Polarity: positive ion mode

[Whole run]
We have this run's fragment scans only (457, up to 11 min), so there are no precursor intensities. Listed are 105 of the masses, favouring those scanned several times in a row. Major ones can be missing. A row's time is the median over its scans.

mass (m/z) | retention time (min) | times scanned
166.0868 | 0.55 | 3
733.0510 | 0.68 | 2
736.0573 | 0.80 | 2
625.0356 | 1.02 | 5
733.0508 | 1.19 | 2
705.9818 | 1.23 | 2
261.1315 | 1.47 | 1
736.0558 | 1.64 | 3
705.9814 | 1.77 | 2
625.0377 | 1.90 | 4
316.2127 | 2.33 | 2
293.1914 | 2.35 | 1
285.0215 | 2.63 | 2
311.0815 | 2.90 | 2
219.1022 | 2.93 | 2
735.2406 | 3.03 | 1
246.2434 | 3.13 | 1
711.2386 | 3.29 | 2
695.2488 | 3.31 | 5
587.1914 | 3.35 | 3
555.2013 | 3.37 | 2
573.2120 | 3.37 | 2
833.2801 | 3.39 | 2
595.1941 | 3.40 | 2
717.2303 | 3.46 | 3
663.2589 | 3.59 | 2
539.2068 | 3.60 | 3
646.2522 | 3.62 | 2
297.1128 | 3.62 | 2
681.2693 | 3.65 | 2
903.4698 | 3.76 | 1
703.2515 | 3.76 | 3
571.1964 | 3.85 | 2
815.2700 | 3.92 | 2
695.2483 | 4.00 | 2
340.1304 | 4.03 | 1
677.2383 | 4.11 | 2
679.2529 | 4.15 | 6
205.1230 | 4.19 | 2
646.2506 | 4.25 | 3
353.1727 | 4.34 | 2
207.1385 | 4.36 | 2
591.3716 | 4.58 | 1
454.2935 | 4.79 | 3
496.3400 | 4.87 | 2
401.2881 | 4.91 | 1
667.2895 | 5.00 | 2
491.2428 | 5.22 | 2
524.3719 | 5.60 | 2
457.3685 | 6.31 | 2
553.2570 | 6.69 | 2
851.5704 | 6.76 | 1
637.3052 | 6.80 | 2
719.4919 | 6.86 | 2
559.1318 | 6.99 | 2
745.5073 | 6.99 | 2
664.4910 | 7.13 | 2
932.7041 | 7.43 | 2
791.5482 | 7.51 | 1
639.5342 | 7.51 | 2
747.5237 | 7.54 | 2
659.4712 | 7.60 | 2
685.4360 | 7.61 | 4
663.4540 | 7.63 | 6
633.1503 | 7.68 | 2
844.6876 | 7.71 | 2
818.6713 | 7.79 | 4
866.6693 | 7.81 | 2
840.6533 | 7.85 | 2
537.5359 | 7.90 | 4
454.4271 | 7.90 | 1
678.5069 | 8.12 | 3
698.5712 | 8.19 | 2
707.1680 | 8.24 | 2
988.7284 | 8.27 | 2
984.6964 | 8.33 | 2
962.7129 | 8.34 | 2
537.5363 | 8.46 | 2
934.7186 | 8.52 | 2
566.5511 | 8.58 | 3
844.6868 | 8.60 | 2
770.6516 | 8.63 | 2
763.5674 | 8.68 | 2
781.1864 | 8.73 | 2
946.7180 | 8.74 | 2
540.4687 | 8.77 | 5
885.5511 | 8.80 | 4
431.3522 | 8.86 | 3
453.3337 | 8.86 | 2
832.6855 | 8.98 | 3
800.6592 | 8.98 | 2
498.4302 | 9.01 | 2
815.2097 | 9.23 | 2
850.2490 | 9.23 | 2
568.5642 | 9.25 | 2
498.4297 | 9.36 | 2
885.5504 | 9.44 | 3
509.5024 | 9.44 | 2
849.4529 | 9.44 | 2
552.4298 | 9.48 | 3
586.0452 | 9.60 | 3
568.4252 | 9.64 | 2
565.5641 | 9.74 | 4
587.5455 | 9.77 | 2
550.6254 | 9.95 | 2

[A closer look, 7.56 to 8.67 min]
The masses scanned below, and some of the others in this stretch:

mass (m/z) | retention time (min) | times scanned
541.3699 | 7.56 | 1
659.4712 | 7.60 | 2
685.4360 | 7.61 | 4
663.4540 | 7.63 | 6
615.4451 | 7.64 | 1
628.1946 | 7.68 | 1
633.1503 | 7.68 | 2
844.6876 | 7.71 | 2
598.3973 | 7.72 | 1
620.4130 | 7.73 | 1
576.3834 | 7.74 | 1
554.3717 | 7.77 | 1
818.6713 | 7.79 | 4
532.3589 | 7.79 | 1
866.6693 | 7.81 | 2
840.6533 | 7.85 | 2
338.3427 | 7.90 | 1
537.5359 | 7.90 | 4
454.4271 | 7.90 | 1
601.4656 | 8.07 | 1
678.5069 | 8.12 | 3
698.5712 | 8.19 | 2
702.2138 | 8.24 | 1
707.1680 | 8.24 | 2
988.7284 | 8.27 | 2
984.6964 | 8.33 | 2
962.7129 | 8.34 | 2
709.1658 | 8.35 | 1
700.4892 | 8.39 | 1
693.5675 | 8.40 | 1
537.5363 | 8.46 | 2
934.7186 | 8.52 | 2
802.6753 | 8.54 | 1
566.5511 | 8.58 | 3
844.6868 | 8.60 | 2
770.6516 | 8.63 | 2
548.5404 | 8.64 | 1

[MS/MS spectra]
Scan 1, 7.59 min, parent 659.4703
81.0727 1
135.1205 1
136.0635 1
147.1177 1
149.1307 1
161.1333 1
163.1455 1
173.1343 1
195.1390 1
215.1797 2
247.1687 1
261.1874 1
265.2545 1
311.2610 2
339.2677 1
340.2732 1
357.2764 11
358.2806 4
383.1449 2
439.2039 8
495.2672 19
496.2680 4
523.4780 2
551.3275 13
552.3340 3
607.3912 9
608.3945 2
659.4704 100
By mass alone: 161.1333 C12H17+, 147.1177 C11H15+.

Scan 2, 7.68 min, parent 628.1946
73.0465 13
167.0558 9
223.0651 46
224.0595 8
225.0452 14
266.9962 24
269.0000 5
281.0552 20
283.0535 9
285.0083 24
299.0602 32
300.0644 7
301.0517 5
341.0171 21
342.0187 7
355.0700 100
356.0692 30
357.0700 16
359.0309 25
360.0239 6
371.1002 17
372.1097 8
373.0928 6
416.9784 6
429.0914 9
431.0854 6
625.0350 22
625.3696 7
Reads as siloxane background ion. Estimated probability 0.95.

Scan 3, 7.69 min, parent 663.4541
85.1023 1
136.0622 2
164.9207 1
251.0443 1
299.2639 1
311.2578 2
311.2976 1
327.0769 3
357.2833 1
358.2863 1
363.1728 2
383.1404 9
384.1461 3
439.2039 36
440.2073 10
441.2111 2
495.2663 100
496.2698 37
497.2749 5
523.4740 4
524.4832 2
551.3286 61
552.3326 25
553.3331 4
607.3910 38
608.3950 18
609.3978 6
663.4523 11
Likely Tris(2,4-di-tert-butylphenyl)phosphate, CC(C)(C)c1ccc(OP(=O)(Oc2ccc(C(C)(C)C)cc2C(C)(C)C)Oc2ccc(C(C)(C)C)cc2C(C)(C)C)c(C(C)(C)C)c1 (C42H63O4P, [M+H]+).

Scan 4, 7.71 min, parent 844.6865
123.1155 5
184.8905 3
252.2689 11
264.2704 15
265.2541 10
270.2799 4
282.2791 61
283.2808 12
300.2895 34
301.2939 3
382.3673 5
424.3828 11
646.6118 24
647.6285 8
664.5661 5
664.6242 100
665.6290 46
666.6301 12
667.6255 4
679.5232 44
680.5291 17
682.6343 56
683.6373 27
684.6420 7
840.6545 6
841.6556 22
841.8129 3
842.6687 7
Composition C48H94NO10+; not identified further.

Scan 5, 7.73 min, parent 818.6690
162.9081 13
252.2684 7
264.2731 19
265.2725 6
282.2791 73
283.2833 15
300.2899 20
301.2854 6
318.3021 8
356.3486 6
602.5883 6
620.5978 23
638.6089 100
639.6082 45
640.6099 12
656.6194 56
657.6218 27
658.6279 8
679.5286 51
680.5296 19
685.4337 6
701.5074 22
Ion C46H92NO10+, likely [M+H]+ of C46H91NO10; structure open.

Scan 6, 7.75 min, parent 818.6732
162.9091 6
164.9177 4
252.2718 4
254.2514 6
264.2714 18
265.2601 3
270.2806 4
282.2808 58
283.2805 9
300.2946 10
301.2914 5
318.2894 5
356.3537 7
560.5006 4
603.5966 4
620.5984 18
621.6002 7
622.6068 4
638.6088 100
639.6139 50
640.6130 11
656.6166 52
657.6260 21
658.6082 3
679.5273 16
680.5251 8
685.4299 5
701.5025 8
Composition C46H92NO10+; not identified further. A better scan would help confirm this.

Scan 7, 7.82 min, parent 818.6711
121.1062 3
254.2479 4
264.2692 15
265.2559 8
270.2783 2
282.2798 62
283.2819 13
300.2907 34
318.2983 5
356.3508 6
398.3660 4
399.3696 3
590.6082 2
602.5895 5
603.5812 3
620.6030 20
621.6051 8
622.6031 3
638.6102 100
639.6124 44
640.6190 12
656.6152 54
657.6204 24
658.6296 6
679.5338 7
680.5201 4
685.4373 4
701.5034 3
Ion C46H92NO10+, likely [M+H]+ of C46H91NO10; structure open. Estimated probability 0.99. Likely class: Sphingolipids.
Peaks:
656.6152: C44H80O3+•
640.6190: C44H80O2+•
638.6102: C40H80NO4+
398.3660: C24H48NO3+
300.2907: C18H38NO2+
282.2798: C18H36NO+
264.2692: C18H34N+

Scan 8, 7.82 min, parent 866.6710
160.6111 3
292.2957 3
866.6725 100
Composition C48H93NNaO10+; not identified further. Another ion of the same compound would help confirm this.

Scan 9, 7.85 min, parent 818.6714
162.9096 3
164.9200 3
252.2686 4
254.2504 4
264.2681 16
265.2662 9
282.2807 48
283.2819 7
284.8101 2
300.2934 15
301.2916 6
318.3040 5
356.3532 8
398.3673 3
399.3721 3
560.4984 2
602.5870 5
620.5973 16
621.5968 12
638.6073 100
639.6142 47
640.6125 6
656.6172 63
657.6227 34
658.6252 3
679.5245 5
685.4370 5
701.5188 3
Composition C46H92NO10+; not identified further. A better scan would help confirm this.

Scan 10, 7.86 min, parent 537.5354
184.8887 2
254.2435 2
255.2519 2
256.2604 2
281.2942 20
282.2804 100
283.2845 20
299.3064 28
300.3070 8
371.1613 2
[M+H]+ of C34H68N2O2; a weak lead is N-[2-(hexadecanoylamino)ethyl]hexadecanamide, CCCCCCCCCCCCCCCC(=O)NCCNC(=O)CCCCCCCCCCCCCCC or something close to it. A better scan would help confirm this. Estimated probability 0.65.
Peaks:
299.3064: C18H39N2O+
282.2804: C18H36NO+

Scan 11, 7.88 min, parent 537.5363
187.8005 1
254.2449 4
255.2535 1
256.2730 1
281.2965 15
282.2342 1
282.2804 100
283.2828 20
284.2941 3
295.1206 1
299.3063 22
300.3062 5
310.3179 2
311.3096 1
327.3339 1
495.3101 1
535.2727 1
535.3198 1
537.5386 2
[M+H]+ of C34H68N2O2; a weak lead is N-[2-(hexadecanoylamino)ethyl]hexadecanamide, CCCCCCCCCCCCCCCC(=O)NCCNC(=O)CCCCCCCCCCCCCCC or something close to it. Estimated probability 0.66. Likely class: Fatty Acyls. A better scan would help confirm this.
Peaks:
537.5386: C34H69N2O2+ (precursor)
299.3063: C18H39N2O+
282.2804: C18H36NO+
281.2965: C18H37N2+

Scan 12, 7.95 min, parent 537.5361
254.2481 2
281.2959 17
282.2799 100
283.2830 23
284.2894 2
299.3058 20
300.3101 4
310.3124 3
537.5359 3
[M+H]+ of C34H68N2O2; a weak lead is N-[2-(hexadecanoylamino)ethyl]hexadecanamide, CCCCCCCCCCCCCCCC(=O)NCCNC(=O)CCCCCCCCCCCCCCC or something close to it. Estimated probability 0.68. Likely class: Fatty Acyls.
Peaks:
537.5359: C34H69N2O2+ (precursor)
282.2799: C18H36NO+
281.2959: C18H37N2+

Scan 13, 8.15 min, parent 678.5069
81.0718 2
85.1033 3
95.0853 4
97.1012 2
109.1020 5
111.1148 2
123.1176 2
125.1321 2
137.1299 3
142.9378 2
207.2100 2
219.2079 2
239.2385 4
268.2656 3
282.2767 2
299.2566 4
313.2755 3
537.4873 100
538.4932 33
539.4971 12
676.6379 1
[M+H]+ of PE 31:0, C36H72NO8P (rule-based lipid annotation).
Peaks:
109.1020: C8H13+

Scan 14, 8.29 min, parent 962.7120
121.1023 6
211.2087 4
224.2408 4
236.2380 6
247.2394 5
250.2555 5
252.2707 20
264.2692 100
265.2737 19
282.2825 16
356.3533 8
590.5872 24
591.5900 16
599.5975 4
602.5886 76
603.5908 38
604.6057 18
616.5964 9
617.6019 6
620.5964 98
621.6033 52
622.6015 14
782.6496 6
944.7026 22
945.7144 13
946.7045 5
Mass differences fit H2O to 944.7026. By mass alone: 121.1023 C9H13+.

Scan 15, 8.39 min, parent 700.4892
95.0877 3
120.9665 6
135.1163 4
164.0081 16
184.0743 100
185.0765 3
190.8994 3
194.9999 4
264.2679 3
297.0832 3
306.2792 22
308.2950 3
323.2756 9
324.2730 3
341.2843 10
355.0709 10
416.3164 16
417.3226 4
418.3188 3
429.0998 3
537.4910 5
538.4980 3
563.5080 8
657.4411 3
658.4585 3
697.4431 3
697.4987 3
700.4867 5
Best ion formula, uncertain: C36H72NNaO8P+. Estimated probability 0.63. Likely class: Glycerophospholipids.
Peaks:
700.4867: C36H72NNaO8P+ (precursor)
537.4910: C34H65O4+
323.2756: C24H35+
306.2792: C18H37NNaO+

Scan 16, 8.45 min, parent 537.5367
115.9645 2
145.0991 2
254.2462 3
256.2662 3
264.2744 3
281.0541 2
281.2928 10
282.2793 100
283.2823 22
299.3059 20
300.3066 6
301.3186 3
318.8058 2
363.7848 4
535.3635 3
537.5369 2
Composition C34H69N2O2+; not identified further. A better scan would help confirm this.

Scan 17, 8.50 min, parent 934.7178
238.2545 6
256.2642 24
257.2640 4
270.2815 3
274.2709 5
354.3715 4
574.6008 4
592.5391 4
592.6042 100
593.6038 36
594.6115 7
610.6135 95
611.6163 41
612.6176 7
Probably Hex2Cer 39:0;O2, C51H99NO13, as [M+H]+.

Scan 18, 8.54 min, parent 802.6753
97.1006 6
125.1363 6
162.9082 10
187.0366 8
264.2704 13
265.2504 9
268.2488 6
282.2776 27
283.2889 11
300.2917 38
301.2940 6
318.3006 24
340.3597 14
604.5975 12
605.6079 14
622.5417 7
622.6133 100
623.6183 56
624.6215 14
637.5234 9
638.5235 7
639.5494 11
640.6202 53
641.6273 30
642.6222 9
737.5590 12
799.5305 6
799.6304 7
Composition C46H92NO9+; not identified further.

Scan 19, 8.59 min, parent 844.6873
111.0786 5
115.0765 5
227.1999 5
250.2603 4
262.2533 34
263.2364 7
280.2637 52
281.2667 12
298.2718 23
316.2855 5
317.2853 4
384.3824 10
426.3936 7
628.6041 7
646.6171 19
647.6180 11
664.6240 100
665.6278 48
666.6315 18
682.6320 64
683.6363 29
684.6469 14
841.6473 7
Composition C48H94NO10+; not identified further.

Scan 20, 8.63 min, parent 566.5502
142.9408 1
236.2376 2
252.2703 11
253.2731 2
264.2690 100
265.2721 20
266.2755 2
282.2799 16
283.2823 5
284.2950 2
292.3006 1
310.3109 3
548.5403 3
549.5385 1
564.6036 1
Level 3: Cer 18:1;O2/18:0 | C36H71NO3 | [M+H]+. Double-bond positions are not determined.
Peaks:
282.2799: C18H36NO+
264.2690: C18H34N+
252.2703: C17H34N+

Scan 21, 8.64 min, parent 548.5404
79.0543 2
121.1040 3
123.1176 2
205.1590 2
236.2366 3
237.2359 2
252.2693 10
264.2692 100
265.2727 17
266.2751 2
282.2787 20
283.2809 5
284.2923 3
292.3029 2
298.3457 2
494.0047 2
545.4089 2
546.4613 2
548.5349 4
Appears at about the same time as scan 20, and together they fit one molecule, C36H71NO3, as [M+H]+ there and [M+H-H2O]+ here. Lipid: Cer 18:1;O2/18:0 (C36H71NO3, [M+H-H2O]+). Double-bond positions are not determined.
Peaks:
264.2692: C18H34N+
252.2693: C17H34N+

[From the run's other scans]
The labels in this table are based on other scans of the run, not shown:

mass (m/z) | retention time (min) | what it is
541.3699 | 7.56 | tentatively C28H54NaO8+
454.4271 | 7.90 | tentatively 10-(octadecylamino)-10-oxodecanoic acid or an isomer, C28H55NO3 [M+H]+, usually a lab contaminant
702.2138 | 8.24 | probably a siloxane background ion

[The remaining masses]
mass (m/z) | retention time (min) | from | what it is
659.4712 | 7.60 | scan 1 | not assigned
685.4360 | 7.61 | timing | probably [M+Na]+ of the molecule that gives 663.4540 (likely Tris(2,4-di-tert-butylphenyl)phosphate), usually a lab contaminant
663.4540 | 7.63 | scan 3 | likely Tris(2,4-di-tert-butylphenyl)phosphate, C42H63O4P [M+H]+, usually a lab contaminant
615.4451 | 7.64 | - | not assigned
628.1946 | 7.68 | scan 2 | probably a siloxane background ion
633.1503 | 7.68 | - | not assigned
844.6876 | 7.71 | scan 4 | probably C48H94NO10+
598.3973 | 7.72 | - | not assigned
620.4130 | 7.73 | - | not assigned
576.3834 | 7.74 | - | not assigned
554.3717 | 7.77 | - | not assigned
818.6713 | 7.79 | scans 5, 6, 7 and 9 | probably C46H91NO10 [M+H]+
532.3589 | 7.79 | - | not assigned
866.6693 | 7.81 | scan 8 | probably C48H93NNaO10+
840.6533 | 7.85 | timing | probably [M+Na]+ of the molecule that gives 818.6713 (C46H91NO10)
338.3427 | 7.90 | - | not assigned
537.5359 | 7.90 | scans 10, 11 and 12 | tentatively N-[2-(hexadecanoylamino)ethyl]hexadecanamide or an isomer, C34H68N2O2 [M+H]+, usually a lab contaminant
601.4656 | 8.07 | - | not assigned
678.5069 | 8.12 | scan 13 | PE 31:0, C36H72NO8P [M+H]+
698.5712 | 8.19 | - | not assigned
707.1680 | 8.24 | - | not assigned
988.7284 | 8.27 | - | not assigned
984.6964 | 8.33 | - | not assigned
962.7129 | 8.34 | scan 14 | not assigned
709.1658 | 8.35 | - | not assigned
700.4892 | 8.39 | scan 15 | tentatively C36H72NNaO8P+
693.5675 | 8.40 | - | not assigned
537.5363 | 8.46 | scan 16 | probably C34H69N2O2+
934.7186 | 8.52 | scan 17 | likely Hex2Cer 39:0;O2, C51H99NO13 [M+H]+
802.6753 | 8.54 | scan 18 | probably C46H92NO9+
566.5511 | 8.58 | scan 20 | Cer 18:1;O2/18:0, C36H71NO3 [M+H]+
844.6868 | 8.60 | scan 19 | probably C48H94NO10+
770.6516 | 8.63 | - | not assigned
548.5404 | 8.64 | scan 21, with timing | probably [M+H-H2O]+ of the molecule that gives 566.5511 (Cer 18:1;O2/18:0)

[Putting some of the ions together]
- At 7.63 min, 2 masses probably come from one molecule, likely Tris(2,4-di-tert-butylphenyl)phosphate (C42H63O4P), usually a lab contaminant: 663.4540 [M+H]+ and 685.4360 [M+Na]+.
- At 7.79 min, 2 masses probably come from one molecule, C46H91NO10: 818.6713 [M+H]+ and 840.6533 [M+Na]+.
- At 8.58 min, 2 masses probably come from one molecule, Cer 18:1;O2/18:0 (C36H71NO3): 566.5511 [M+H]+ and 548.5404 [M+H-H2O]+.